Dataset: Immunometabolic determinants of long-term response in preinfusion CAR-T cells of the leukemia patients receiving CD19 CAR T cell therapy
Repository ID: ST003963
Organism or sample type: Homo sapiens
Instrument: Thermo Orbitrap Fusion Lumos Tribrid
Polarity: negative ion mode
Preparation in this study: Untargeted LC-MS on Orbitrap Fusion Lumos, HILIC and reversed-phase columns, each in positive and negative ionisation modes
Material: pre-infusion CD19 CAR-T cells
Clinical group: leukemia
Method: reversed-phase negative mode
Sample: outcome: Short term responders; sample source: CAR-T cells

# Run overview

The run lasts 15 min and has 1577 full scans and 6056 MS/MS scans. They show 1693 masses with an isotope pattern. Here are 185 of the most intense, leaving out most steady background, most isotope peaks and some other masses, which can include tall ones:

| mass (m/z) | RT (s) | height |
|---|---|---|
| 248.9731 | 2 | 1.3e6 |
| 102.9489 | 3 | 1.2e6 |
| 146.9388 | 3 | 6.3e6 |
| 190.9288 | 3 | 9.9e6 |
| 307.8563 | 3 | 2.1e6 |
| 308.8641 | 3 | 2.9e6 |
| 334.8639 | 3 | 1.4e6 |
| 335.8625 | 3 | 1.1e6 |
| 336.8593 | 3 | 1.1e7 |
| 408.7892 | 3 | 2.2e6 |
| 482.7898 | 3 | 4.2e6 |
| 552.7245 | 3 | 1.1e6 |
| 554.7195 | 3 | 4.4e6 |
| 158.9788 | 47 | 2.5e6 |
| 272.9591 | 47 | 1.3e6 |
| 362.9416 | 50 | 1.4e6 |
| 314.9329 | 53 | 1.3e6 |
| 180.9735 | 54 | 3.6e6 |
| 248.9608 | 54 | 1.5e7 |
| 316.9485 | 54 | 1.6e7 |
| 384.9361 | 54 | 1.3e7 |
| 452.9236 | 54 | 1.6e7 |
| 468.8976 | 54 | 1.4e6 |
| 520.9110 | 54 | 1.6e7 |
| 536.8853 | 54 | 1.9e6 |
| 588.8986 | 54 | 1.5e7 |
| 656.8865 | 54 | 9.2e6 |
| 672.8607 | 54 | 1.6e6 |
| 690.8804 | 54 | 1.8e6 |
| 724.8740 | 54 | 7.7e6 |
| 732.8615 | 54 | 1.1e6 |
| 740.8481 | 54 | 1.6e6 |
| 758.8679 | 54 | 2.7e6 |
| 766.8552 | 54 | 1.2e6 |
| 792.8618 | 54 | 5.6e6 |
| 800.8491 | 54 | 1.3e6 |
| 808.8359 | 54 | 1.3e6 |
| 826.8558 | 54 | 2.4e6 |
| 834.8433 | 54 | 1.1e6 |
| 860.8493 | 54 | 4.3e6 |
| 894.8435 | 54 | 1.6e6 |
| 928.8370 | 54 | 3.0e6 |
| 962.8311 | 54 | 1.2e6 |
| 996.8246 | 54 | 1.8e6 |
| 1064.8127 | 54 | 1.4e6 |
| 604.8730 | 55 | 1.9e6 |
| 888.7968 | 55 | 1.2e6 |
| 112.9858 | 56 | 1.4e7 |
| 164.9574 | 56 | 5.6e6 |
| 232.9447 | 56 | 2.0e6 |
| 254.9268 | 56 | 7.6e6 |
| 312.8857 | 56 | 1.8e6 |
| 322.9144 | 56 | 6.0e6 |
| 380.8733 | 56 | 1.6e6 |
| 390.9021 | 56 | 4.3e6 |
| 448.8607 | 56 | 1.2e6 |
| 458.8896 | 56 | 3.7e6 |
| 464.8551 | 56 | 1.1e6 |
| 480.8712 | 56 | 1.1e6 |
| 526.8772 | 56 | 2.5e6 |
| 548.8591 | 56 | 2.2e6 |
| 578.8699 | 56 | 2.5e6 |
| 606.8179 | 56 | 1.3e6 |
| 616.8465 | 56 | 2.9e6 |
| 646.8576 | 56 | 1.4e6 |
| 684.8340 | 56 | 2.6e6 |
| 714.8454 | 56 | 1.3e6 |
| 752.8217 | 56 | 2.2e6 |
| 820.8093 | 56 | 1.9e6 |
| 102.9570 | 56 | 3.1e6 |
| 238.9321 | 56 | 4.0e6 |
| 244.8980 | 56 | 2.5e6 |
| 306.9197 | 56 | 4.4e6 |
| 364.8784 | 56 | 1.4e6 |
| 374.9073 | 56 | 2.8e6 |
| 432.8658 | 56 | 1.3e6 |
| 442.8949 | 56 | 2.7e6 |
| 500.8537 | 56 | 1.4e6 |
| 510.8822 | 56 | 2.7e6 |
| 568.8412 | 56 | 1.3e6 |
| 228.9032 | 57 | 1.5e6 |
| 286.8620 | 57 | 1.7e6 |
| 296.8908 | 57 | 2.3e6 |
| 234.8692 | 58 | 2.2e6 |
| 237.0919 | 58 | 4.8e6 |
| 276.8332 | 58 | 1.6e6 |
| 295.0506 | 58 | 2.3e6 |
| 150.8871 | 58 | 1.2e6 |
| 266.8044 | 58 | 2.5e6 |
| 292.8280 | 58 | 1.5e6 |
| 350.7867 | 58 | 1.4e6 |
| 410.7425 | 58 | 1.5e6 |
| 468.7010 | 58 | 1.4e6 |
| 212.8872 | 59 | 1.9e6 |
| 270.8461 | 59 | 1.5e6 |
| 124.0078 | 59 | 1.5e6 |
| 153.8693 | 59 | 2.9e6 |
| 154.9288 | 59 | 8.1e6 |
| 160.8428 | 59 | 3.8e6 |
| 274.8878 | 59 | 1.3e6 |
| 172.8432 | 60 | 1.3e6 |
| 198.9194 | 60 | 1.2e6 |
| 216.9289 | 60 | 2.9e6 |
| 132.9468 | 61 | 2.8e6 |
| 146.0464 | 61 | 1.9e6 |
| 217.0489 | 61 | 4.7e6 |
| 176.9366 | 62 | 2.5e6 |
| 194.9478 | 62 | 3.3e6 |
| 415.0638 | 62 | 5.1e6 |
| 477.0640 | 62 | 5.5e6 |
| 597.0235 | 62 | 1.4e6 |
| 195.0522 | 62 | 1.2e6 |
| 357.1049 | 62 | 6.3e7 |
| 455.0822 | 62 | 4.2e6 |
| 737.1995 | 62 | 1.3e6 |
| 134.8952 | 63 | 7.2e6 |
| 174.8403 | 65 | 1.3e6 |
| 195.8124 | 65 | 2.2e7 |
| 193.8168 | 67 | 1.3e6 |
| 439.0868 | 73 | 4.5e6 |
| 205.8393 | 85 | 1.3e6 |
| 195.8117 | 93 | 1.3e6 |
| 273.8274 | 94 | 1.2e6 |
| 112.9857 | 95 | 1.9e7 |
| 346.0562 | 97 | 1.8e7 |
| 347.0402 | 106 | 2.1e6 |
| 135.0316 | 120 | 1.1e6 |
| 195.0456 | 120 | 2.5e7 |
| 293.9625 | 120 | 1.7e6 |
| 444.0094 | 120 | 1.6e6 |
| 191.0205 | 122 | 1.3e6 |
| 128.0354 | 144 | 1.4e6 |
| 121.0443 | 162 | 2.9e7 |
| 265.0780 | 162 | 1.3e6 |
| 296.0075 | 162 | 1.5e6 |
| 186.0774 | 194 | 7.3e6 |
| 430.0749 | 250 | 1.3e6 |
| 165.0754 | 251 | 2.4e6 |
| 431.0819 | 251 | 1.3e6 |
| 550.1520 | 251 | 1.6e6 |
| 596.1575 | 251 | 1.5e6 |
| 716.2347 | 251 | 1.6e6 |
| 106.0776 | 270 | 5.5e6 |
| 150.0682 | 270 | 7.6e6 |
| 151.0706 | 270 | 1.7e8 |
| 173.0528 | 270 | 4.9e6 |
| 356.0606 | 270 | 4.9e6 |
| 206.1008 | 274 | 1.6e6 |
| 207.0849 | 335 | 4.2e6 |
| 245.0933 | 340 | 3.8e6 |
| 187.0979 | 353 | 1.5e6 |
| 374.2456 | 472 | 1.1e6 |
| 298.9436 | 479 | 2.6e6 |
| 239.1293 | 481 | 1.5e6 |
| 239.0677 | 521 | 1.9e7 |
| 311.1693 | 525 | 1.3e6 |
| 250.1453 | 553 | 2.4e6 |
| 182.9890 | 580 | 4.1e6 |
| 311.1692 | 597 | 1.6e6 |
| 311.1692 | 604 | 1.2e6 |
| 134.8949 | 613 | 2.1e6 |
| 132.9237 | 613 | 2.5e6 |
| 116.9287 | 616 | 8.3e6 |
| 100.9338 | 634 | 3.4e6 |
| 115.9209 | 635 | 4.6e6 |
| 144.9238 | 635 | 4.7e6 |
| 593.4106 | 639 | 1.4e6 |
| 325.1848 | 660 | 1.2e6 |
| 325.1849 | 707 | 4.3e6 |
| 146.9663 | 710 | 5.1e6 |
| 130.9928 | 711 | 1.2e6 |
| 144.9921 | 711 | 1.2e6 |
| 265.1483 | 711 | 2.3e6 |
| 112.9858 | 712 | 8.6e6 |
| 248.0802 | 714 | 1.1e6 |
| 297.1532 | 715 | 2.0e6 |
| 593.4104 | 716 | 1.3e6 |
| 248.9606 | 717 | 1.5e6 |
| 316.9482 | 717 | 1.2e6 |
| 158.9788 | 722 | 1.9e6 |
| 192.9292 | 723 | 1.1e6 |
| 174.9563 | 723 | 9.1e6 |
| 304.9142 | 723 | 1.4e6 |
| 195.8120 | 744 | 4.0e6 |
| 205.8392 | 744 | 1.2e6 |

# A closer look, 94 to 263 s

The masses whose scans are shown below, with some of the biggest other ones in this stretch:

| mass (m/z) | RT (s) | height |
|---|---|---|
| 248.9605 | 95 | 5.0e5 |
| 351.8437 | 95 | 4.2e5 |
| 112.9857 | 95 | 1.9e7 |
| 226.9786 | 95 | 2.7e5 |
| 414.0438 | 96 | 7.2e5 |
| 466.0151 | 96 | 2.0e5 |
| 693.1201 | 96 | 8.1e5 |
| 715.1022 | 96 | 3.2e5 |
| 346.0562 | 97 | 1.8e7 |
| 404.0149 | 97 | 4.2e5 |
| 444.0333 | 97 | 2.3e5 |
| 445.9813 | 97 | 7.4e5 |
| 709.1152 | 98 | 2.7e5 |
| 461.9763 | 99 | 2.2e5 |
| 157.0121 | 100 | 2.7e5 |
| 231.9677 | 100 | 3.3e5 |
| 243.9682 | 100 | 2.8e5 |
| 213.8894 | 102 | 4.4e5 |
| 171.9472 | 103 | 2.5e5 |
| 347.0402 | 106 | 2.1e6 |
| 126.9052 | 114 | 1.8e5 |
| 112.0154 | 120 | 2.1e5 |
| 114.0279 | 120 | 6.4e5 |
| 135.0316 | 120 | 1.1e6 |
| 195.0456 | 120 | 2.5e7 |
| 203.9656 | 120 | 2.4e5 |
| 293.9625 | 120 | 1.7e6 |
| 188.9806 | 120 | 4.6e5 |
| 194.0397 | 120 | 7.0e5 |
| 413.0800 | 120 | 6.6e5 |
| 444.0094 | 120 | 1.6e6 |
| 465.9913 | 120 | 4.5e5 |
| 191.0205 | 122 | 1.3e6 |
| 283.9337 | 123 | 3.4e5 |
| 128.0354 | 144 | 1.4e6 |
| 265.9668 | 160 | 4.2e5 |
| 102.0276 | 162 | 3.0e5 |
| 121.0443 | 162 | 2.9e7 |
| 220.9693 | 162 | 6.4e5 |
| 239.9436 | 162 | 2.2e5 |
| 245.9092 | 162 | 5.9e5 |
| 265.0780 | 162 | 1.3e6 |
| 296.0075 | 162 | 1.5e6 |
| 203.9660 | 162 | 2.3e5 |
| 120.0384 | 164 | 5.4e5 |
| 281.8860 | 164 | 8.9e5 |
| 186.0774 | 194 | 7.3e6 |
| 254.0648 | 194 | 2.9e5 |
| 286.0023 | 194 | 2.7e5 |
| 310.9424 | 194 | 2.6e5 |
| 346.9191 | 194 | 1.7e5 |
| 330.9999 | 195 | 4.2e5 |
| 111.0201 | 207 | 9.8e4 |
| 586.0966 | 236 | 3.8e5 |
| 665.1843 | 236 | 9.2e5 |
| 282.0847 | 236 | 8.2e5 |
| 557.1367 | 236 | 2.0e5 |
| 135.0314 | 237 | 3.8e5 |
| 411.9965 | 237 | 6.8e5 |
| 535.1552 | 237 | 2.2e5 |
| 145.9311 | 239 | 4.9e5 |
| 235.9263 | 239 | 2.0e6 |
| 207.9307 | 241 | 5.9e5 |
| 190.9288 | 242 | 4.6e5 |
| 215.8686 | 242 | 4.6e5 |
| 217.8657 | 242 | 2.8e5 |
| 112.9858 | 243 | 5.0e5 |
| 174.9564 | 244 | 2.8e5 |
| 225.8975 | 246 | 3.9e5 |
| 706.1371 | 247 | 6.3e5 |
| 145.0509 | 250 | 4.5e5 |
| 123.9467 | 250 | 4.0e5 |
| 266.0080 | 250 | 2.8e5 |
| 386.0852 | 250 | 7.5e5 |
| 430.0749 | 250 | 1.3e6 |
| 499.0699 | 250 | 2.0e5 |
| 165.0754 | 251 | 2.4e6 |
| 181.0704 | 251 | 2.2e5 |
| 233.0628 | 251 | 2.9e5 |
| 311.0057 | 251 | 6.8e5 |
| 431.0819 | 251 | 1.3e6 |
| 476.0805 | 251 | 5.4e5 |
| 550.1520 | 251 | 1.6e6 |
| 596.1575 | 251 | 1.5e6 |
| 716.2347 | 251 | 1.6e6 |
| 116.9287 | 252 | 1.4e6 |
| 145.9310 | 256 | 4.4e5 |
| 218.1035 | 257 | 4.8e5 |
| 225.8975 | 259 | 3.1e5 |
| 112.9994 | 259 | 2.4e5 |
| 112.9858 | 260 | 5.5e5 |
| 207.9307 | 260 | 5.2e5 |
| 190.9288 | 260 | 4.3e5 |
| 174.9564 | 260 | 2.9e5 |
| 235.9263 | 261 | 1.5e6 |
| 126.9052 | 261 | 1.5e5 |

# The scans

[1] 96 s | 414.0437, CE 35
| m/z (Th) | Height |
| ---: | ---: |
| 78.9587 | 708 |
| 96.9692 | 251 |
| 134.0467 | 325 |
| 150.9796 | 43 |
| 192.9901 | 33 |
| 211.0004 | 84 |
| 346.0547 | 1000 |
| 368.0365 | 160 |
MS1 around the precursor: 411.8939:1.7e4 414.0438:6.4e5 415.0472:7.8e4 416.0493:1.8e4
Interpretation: Ion formula C11H14N5NaO9P-; adduct and structure open. (p = 0.98). Class: Purine nucleotides. This ion alone may not settle the call.
Assigned peaks: 368.0365 = C10H12N5NaO7P- | 346.0547 = C10H13N5O7P- | 96.9692 = H2O4P- | 78.9587 = O3P-

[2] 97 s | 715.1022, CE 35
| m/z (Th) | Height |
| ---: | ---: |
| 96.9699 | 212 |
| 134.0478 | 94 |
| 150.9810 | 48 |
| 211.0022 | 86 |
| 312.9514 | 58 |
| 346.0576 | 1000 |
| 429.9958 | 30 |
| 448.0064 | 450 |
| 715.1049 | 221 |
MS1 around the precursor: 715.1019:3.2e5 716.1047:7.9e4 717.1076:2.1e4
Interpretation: Ion formula C20H26N10NaO14P2-; adduct and structure open. This ion alone may not settle the call. (p = 0.97).
Assigned peaks: 715.1049 = C20H26N10NaO14P2- precursor | 96.9699 = H2O4P-

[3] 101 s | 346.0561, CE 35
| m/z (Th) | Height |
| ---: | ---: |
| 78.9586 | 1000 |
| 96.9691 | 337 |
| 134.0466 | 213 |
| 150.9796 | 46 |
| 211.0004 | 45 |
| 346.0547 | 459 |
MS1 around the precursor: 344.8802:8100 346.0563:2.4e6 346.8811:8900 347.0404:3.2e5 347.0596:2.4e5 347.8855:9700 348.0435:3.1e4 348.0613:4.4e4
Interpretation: Putatively adenosine 5'-monophosphate (C10H14N5O7P, [M-H]-): Nc1ncnc2c1ncn2C1OC(COP(=O)(O)O)C(O)C1O Alternative with the same formula: 3'-AMP (Nc1ncnc2c1ncn2C1OC(CO)C(OP(=O)(O)O)C1O). Belongs to Nucleosides, nucleotides, and analogues > Purine nucleotides.
Assigned peaks: 346.0547 = C10H13N5O7P- precursor | 211.0004 = C5H8O7P- | 150.9796 = C3H4O5P- | 134.0466 = C5H4N5- | 96.9691 = H2O4P- | 78.9586 = O3P-

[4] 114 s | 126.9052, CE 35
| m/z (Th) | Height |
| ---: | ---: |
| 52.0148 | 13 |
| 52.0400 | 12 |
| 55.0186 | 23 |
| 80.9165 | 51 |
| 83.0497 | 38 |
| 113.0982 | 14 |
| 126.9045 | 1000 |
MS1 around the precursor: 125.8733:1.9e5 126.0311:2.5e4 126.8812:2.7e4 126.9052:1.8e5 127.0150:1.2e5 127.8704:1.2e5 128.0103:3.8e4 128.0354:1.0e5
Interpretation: No formula scored well. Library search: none. The spectrum may be mixed.

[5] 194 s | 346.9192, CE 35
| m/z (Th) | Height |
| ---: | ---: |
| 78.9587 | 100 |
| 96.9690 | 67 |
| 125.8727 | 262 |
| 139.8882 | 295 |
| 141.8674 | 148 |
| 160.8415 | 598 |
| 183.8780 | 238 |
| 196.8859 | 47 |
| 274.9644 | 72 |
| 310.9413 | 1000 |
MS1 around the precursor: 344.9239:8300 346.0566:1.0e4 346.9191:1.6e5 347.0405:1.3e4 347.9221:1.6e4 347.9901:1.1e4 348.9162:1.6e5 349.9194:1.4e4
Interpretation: Likely inorganic or metal-containing ion. (p = 0.80)

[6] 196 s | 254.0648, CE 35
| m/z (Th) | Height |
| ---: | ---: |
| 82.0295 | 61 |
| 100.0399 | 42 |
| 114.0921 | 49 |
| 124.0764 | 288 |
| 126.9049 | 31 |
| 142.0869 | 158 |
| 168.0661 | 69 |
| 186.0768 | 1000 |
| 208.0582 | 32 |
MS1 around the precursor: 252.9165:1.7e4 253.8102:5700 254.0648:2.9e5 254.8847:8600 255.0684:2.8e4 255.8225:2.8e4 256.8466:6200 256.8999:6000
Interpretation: C9H13NNaO6-; most likely C8H13NO4 as [M-H+HCOONa]-. No structure assigned. This ion alone may not settle the call. (p = 0.74).
Assigned peaks: 186.0768 = C8H12NO4- | 168.0661 = C8H10NO3- | 142.0869 = C7H12NO2- | 124.0764 = C7H10NO- | 114.0921 = C6H12NO- | 100.0399 = C4H6NO2- | 82.0295 = C4H4NO-

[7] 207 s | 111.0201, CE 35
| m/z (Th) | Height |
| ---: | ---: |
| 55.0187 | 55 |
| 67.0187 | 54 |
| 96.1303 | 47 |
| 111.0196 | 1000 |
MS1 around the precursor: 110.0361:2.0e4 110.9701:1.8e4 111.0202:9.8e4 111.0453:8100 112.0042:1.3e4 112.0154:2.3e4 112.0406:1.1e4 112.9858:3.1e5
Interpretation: C4H3N2O2-; most likely C4H4N2O2 as [M-H]-. No structure assigned.

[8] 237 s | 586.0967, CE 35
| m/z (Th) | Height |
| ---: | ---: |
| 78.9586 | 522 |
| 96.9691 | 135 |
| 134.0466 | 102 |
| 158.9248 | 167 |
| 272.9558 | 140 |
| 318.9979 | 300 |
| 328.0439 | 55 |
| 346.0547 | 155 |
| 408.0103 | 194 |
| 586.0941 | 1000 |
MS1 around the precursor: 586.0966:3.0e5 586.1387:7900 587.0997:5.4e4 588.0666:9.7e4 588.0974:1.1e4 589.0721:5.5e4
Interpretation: C17H26N5O14P2-; most likely C17H27N5O14P2 as [M-H]-. No structure assigned. (p = 0.98). Class: Purine nucleotides.
Assigned peaks: 586.0941 = C17H26N5O14P2- precursor | 272.9558 = C5H7O9P2- | 134.0466 = C5H4N5- | 96.9691 = H2O4P- | 78.9586 = O3P-
Structure candidates for C17H27N5O14P2 [M-H]-, most likely first: CCOC1OC(COP(=O)(O)OP(=O)(O)OCC2OC(n3cnc4c(N)ncnc43)C(O)C2O)C(O)C1O 0.09 | CC1OC(COP(=O)(O)OP(=O)(O)OCC2OC(n3cnc4c(N)ncnc43)C(O)C2O)C(O)C(O)C1O (in silico) 0.07 | Nc1ncnc2c1ncn2C1OC(COP(=O)(O)OP(=O)(O)OC2CC(CO)C(O)C(O)C2O)C(O)C1O 0.04 | not listed 0.80

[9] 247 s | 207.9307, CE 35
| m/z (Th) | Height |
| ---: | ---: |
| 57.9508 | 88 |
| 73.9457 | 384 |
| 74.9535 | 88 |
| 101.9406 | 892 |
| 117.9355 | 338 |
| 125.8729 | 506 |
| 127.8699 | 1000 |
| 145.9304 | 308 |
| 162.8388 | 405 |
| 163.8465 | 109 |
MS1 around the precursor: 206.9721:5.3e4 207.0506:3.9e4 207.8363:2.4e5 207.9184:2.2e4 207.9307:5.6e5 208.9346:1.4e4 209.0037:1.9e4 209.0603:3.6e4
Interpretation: Likely inorganic or metal-containing ion. (p = 0.80)

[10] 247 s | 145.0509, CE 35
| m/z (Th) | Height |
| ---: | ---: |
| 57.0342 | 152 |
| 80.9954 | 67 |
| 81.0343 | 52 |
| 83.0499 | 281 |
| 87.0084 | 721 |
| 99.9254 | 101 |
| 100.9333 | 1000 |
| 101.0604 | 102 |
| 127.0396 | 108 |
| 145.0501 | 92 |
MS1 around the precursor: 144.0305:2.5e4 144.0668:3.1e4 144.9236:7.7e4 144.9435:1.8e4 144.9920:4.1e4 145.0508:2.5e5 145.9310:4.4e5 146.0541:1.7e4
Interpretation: Ion formula C6H9O4-; adduct and structure open. (p = 1.00).
Assigned peaks: 145.0501 = C6H9O4- precursor | 127.0396 = C6H7O3- | 101.0604 = C5H9O2- | 87.0084 = C3H3O3- | 83.0499 = C5H7O- | 81.0343 = C5H5O- | 57.0342 = C3H5O-

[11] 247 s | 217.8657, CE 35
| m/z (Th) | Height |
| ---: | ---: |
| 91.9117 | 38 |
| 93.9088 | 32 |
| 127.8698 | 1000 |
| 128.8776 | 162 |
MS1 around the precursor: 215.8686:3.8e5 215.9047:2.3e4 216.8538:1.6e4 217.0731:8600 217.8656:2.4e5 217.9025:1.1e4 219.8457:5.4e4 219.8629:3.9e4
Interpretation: Likely inorganic or metal-containing ion. (p = 0.80)

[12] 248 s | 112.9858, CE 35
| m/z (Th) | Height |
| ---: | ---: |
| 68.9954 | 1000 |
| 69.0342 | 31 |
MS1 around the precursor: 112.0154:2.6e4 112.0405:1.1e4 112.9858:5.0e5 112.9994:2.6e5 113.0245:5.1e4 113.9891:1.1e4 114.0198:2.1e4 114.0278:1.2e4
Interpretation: [M-H]- of C2HF3O2; best candidate, uncertain: Trifluoroacetic acid, O=C(O)C(F)(F)F. (p = 0.54). Class: Carboxylic acids and derivatives. This scan alone may not settle the call.
Assigned peaks: 68.9954 = CF3-
Structure candidates for C2HF3O2 [M-H]-, most likely first: Trifluoroacetic acid, O=C(O)C(F)(F)F 0.54 | 2,2-difluoro-2-hydroxyacetyl fluoride, O=C(F)C(O)(F)F 0.10 | 3,3,4-trifluorodioxetane, FC1OOC1(F)F 0.04 | not listed 0.32

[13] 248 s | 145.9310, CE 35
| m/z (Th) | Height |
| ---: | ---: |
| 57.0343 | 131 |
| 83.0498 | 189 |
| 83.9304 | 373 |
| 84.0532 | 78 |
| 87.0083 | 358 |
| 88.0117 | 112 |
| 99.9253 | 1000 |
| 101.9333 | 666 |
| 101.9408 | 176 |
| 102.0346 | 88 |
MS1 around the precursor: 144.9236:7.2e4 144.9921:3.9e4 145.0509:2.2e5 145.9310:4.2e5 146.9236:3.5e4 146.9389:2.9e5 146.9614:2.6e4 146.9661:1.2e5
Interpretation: Likely inorganic or metal-containing ion. (p = 0.80)

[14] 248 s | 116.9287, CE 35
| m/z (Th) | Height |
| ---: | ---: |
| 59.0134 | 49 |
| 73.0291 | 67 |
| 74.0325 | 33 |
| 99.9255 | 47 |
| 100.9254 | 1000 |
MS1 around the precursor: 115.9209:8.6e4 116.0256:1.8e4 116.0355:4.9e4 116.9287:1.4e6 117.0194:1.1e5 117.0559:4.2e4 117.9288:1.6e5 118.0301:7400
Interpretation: Likely inorganic or metal-containing ion. (p = 0.80)

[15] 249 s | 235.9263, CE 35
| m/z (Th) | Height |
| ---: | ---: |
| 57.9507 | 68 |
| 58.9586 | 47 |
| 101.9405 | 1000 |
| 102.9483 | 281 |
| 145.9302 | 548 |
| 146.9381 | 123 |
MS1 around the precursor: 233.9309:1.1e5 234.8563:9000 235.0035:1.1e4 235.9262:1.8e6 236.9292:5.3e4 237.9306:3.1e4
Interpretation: Likely inorganic or metal-containing ion. (p = 0.80)

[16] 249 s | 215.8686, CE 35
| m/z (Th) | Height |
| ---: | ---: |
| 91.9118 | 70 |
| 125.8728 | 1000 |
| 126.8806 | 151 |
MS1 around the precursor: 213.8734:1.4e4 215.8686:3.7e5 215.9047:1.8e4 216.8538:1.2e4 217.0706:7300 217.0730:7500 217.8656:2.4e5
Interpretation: Likely inorganic or metal-containing ion. (p = 0.80)

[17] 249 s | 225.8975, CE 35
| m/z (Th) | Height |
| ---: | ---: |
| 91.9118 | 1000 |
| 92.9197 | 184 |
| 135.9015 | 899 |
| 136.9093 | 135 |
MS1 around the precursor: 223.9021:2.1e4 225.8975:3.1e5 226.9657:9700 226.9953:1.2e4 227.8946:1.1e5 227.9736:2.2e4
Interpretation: Likely inorganic or metal-containing ion. (p = 0.80)

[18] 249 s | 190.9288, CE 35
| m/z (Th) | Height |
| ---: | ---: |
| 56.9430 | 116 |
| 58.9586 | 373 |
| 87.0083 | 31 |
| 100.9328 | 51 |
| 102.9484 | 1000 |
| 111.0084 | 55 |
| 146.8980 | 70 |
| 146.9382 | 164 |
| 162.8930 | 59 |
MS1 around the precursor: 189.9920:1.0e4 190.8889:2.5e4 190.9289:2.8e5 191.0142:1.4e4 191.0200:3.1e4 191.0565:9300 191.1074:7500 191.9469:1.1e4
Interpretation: Likely inorganic or metal-containing ion. (p = 0.80)

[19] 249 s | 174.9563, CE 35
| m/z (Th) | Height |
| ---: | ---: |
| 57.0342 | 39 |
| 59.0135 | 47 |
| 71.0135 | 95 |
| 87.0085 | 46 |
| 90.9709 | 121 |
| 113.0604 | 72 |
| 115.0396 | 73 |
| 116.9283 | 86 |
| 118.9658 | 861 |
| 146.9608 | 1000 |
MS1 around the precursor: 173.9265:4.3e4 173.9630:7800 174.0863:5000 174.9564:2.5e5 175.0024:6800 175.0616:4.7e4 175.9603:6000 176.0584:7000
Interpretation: Reads as calcium adduct ion (CaC3H3O6-). (p = 0.89)

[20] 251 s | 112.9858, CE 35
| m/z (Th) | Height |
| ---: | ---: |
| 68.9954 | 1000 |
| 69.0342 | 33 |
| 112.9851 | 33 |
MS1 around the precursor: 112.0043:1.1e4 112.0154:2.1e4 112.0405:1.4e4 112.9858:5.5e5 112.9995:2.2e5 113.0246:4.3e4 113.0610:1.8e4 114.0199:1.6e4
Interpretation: C2F3O2-; most likely C2HF3O2 as [M-H]-. No structure assigned. (p = 0.88). Class: Carboxylic acids and derivatives.
Assigned peaks: 112.9851 = C2F3O2- precursor | 68.9954 = CF3-
Structure candidates for C2HF3O2 [M-H]-, most likely first: Trifluoroacetic acid, O=C(O)C(F)(F)F 0.52 | not listed 0.48

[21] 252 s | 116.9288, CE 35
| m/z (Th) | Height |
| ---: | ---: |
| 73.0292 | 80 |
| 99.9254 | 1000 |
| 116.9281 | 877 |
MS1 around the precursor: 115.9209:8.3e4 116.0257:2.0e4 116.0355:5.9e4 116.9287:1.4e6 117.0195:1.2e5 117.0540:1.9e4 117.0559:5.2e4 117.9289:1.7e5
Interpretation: Likely inorganic or metal-containing ion. This scan alone may not settle the call. (p = 0.78)

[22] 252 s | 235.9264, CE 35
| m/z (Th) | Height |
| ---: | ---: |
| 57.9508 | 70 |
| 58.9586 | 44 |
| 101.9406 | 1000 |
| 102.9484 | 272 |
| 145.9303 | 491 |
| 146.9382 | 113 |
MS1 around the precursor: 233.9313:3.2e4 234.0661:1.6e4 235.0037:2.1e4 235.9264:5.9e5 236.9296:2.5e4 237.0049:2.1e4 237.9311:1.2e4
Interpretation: Likely inorganic or metal-containing ion. (p = 0.80)

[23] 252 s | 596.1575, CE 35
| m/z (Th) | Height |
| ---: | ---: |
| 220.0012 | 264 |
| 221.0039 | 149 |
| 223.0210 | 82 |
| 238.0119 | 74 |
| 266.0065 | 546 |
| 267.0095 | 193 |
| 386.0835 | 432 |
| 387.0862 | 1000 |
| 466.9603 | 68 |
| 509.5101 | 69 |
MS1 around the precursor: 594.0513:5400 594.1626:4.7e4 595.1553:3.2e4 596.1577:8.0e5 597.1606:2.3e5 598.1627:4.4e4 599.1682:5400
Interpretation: Candidate ion formulas, none certain: C25H30N3O12S-, score 0.13. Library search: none.

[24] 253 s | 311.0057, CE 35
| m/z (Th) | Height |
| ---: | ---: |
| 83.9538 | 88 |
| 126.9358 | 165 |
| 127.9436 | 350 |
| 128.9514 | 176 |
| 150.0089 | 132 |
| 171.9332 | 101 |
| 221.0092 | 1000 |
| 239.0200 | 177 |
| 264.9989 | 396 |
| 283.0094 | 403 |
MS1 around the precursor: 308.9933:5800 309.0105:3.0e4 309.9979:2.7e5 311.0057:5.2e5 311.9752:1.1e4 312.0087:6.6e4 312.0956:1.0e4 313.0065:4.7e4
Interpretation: Losses from the precursor: CO to 283.0094, CH2O2 to 264.9989. No formula scored well. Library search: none.

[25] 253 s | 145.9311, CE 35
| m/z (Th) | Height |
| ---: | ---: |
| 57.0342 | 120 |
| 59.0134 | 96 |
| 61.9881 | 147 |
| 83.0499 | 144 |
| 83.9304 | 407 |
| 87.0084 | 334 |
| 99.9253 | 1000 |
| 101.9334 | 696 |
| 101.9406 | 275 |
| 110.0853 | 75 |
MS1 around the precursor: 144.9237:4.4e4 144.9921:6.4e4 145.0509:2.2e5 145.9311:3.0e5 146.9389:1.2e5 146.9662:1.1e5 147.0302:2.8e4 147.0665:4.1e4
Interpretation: Likely inorganic or metal-containing ion. (p = 0.80)

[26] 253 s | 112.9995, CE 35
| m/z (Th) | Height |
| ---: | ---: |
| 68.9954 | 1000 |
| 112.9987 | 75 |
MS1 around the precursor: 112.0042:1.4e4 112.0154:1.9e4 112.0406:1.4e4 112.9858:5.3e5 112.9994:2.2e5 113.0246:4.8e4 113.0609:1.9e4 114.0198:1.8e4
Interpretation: Ion formula C3HN2O3-; adduct and structure open. Some main peaks are unassigned, so the spectrum may be mixed. The spectrum may be mixed.

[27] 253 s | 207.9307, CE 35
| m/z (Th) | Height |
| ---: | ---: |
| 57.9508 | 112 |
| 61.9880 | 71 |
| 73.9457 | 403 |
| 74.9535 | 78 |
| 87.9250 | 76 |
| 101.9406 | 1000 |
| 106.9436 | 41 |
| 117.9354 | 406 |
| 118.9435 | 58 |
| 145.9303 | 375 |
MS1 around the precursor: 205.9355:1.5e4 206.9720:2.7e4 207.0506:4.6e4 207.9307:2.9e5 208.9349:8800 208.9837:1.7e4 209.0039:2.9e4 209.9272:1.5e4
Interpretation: Likely inorganic or metal-containing ion. (p = 0.80)

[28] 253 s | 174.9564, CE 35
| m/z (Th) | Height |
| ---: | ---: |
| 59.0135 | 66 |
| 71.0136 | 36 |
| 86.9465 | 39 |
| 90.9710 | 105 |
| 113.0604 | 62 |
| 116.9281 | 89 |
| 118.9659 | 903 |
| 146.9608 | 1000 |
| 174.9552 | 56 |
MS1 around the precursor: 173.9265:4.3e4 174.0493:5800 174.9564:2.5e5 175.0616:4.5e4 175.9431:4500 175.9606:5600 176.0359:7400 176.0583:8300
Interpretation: Reads as calcium adduct ion (CaC3H3O6-). (p = 0.89)

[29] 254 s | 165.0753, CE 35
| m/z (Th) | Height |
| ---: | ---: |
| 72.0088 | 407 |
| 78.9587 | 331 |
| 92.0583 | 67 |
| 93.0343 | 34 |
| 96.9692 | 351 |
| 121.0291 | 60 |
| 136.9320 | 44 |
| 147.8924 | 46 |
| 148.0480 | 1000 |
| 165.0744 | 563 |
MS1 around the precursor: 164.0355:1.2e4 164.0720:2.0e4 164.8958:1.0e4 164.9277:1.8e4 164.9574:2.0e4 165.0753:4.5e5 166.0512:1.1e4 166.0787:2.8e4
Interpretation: Losses from the precursor: NH3 to 148.0480. No formula scored well. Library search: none.

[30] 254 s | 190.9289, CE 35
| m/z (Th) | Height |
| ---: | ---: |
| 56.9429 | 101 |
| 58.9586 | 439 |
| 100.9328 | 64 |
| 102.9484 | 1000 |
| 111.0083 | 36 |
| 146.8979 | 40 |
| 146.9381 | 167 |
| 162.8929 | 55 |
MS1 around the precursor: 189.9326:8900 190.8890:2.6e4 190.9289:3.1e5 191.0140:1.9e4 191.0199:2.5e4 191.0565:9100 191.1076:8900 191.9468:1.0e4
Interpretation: Likely inorganic or metal-containing ion. (p = 0.80)

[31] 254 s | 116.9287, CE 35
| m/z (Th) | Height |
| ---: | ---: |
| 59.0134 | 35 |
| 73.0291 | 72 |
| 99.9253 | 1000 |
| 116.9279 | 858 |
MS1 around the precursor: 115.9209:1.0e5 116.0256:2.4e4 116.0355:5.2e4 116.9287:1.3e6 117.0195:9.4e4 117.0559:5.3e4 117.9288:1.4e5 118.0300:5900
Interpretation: Likely inorganic or metal-containing ion. This scan alone may not settle the call. (p = 0.78)

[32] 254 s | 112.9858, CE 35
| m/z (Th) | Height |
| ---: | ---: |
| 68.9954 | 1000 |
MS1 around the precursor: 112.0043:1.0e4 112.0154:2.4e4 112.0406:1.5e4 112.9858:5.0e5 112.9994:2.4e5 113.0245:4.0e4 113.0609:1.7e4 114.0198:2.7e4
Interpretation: C2F3O2-; most likely C2HF3O2 as [M-H]-. No structure assigned. (p = 0.88). Class: Carboxylic acids and derivatives.
Assigned peaks: 68.9954 = CF3-
Structure candidates for C2HF3O2 [M-H]-, most likely first: Trifluoroacetic acid, O=C(O)C(F)(F)F 0.52 | not listed 0.48

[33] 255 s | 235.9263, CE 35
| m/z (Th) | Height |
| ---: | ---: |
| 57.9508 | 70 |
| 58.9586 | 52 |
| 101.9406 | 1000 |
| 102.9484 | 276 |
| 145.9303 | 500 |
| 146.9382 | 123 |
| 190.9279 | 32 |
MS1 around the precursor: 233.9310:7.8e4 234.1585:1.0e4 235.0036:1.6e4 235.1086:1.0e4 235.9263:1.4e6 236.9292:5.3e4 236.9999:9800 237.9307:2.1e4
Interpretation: Likely inorganic or metal-containing ion. (p = 0.80)

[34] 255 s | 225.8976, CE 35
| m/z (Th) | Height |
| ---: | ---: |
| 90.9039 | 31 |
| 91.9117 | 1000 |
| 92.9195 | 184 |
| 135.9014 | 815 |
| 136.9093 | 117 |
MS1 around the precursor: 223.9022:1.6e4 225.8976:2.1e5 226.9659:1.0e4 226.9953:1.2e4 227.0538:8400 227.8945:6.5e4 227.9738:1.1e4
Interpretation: Likely inorganic or metal-containing ion. (p = 0.80)

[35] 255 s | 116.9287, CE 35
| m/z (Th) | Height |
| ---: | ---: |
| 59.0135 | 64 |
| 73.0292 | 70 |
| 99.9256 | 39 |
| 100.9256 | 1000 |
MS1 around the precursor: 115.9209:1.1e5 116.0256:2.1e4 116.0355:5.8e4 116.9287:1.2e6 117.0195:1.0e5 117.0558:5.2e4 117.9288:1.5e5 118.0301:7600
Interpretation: Likely inorganic or metal-containing ion. (p = 0.80)

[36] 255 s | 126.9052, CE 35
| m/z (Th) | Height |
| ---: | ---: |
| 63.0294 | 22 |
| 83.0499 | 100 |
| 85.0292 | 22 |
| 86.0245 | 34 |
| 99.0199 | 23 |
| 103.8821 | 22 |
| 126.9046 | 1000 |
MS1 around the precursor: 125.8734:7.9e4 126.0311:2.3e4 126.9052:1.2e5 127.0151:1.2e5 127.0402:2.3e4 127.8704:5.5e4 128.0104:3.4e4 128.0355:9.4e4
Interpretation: No formula scored well. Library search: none. The spectrum may be mixed.

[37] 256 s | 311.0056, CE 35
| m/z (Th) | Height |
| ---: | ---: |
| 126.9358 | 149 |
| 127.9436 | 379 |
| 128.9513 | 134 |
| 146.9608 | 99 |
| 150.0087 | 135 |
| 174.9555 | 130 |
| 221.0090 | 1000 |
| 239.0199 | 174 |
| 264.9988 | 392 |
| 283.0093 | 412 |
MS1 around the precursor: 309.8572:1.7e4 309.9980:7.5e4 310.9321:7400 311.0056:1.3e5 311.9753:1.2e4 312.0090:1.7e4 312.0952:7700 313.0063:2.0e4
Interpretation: Losses from the precursor: CO to 283.0093, CH2O2 to 264.9988. No formula scored well. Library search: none.

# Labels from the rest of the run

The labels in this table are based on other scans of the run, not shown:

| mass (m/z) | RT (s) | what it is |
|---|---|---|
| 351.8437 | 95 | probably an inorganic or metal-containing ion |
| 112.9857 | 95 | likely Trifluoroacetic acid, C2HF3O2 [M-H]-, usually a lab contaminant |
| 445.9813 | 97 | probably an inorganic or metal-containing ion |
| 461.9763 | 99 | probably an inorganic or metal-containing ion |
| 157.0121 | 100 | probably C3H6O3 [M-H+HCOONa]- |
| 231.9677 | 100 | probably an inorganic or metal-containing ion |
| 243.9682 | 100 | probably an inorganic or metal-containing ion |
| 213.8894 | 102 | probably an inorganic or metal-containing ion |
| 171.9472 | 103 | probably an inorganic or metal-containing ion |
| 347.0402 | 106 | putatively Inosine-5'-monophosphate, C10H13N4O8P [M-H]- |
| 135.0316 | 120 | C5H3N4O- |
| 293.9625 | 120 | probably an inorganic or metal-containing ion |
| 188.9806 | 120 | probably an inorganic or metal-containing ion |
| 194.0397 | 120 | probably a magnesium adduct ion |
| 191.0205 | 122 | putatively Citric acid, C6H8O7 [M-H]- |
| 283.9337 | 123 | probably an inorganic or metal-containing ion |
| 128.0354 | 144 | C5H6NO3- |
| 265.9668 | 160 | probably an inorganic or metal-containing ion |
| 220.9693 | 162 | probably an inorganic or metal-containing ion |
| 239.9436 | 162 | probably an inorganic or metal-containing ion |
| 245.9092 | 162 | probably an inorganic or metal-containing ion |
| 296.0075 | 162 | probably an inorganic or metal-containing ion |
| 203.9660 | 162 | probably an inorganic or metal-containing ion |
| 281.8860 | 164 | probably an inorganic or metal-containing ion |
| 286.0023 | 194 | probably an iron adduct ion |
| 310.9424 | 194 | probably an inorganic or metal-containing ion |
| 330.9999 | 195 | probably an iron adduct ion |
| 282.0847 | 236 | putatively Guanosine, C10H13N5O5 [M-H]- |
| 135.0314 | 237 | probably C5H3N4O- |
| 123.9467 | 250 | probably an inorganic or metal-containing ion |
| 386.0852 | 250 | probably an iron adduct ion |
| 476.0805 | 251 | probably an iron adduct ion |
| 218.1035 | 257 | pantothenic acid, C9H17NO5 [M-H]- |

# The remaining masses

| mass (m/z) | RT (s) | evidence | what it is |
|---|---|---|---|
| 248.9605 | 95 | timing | probably [2M+Na-2H]- of the molecule that gives 112.9857 (likely Trifluoroacetic acid), usually a lab contaminant |
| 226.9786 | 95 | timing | probably [2M-H]- of the molecule that gives 112.9857 (likely Trifluoroacetic acid), usually a lab contaminant |
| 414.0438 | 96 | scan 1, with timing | probably [M-H+HCOONa]- of the molecule that gives 346.0562 (putatively adenosine 5'-monophosphate or an isomer) |
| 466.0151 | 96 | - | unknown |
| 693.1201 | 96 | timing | probably [2M-H]- of the molecule that gives 346.0562 (putatively adenosine 5'-monophosphate or an isomer) |
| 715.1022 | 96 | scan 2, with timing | probably [2M+Na-2H]- of the molecule that gives 346.0562 (putatively adenosine 5'-monophosphate or an isomer) |
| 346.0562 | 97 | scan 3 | putatively adenosine 5'-monophosphate or an isomer, C10H14N5O7P [M-H]- |
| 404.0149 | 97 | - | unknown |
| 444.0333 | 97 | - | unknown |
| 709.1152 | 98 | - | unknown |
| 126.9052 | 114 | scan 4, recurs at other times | unknown (perhaps background, or a peak's tail) |
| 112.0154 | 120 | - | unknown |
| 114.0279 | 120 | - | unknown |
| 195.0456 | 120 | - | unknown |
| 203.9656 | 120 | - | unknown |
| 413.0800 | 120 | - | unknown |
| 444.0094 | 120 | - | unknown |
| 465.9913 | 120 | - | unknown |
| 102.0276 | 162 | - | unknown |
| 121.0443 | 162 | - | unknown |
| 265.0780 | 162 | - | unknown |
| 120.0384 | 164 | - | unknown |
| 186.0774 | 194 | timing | probably [M-H]- of the molecule that gives 254.0648 (C8H13NO4) |
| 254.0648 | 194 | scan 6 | probably C8H13NO4 [M-H+HCOONa]- |
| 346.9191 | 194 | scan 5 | probably an inorganic or metal-containing ion |
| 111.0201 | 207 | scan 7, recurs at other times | probably C4H4N2O2 [M-H]- (perhaps background, or a peak's tail) |
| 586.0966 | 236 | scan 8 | probably C17H27N5O14P2 [M-H]- |
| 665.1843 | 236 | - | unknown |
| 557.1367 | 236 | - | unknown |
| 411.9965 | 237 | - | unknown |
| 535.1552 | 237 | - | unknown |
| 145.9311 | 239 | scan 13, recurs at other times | probably an inorganic or metal-containing ion (perhaps background, or a peak's tail) |
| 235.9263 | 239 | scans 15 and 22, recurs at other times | probably an inorganic or metal-containing ion (perhaps background, or a peak's tail) |
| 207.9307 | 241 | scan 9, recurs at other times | probably an inorganic or metal-containing ion (perhaps background, or a peak's tail) |
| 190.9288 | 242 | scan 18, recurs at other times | probably an inorganic or metal-containing ion (perhaps background, or a peak's tail) |
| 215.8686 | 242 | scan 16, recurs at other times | probably an inorganic or metal-containing ion (perhaps background, or a peak's tail) |
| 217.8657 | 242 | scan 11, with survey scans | probably an isotope peak of 215.8686 |
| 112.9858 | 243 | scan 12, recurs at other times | tentatively Trifluoroacetic acid, C2HF3O2 [M-H]-, usually a lab contaminant (perhaps background, or a peak's tail) |
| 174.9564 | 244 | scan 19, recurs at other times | probably a calcium adduct ion (perhaps background, or a peak's tail) |
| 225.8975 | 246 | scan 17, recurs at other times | probably an inorganic or metal-containing ion (perhaps background, or a peak's tail) |
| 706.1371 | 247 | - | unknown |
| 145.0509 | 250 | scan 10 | C6H9O4- |
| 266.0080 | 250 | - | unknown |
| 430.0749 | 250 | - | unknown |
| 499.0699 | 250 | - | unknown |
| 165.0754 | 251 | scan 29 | unknown |
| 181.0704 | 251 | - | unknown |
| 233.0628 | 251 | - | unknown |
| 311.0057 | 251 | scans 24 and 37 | unknown |
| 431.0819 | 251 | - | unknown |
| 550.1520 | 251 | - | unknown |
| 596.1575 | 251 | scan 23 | unknown |
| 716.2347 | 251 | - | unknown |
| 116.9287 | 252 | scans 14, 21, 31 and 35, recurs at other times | probably an inorganic or metal-containing ion (perhaps background, or a peak's tail) |
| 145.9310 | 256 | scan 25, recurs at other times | probably an inorganic or metal-containing ion (perhaps background, or a peak's tail) |
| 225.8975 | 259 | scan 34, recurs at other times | probably an inorganic or metal-containing ion (perhaps background, or a peak's tail) |
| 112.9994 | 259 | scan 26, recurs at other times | probably C3HN2O3- (the spectrum may be mixed) (perhaps background, or a peak's tail) |
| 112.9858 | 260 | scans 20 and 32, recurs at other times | probably C2HF3O2 [M-H]- (perhaps background, or a peak's tail) |
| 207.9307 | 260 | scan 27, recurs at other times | probably an inorganic or metal-containing ion (perhaps background, or a peak's tail) |
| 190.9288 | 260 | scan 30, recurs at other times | probably an inorganic or metal-containing ion (perhaps background, or a peak's tail) |
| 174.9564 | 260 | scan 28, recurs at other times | probably a calcium adduct ion (perhaps background, or a peak's tail) |
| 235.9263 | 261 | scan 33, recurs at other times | probably an inorganic or metal-containing ion (perhaps background, or a peak's tail) |
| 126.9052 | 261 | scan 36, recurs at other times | unknown (perhaps background, or a peak's tail) |

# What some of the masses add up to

- At 95 s, 3 masses probably come from one molecule, likely Trifluoroacetic acid (C2HF3O2), usually a lab contaminant: 112.9857 [M-H]-, 226.9786 [2M-H]- and 248.9605 [2M+Na-2H]-.
- At 97 s, 4 masses probably come from one molecule, putatively adenosine 5'-monophosphate or an isomer (C10H14N5O7P): 346.0562 [M-H]-, 414.0438 [M-H+HCOONa]-, 693.1201 [2M-H]- and 715.1022 [2M+Na-2H]-.
- At 194 s, 2 masses probably come from one molecule, C8H13NO4: 254.0648 [M-H+HCOONa]- and 186.0774 [M-H]-.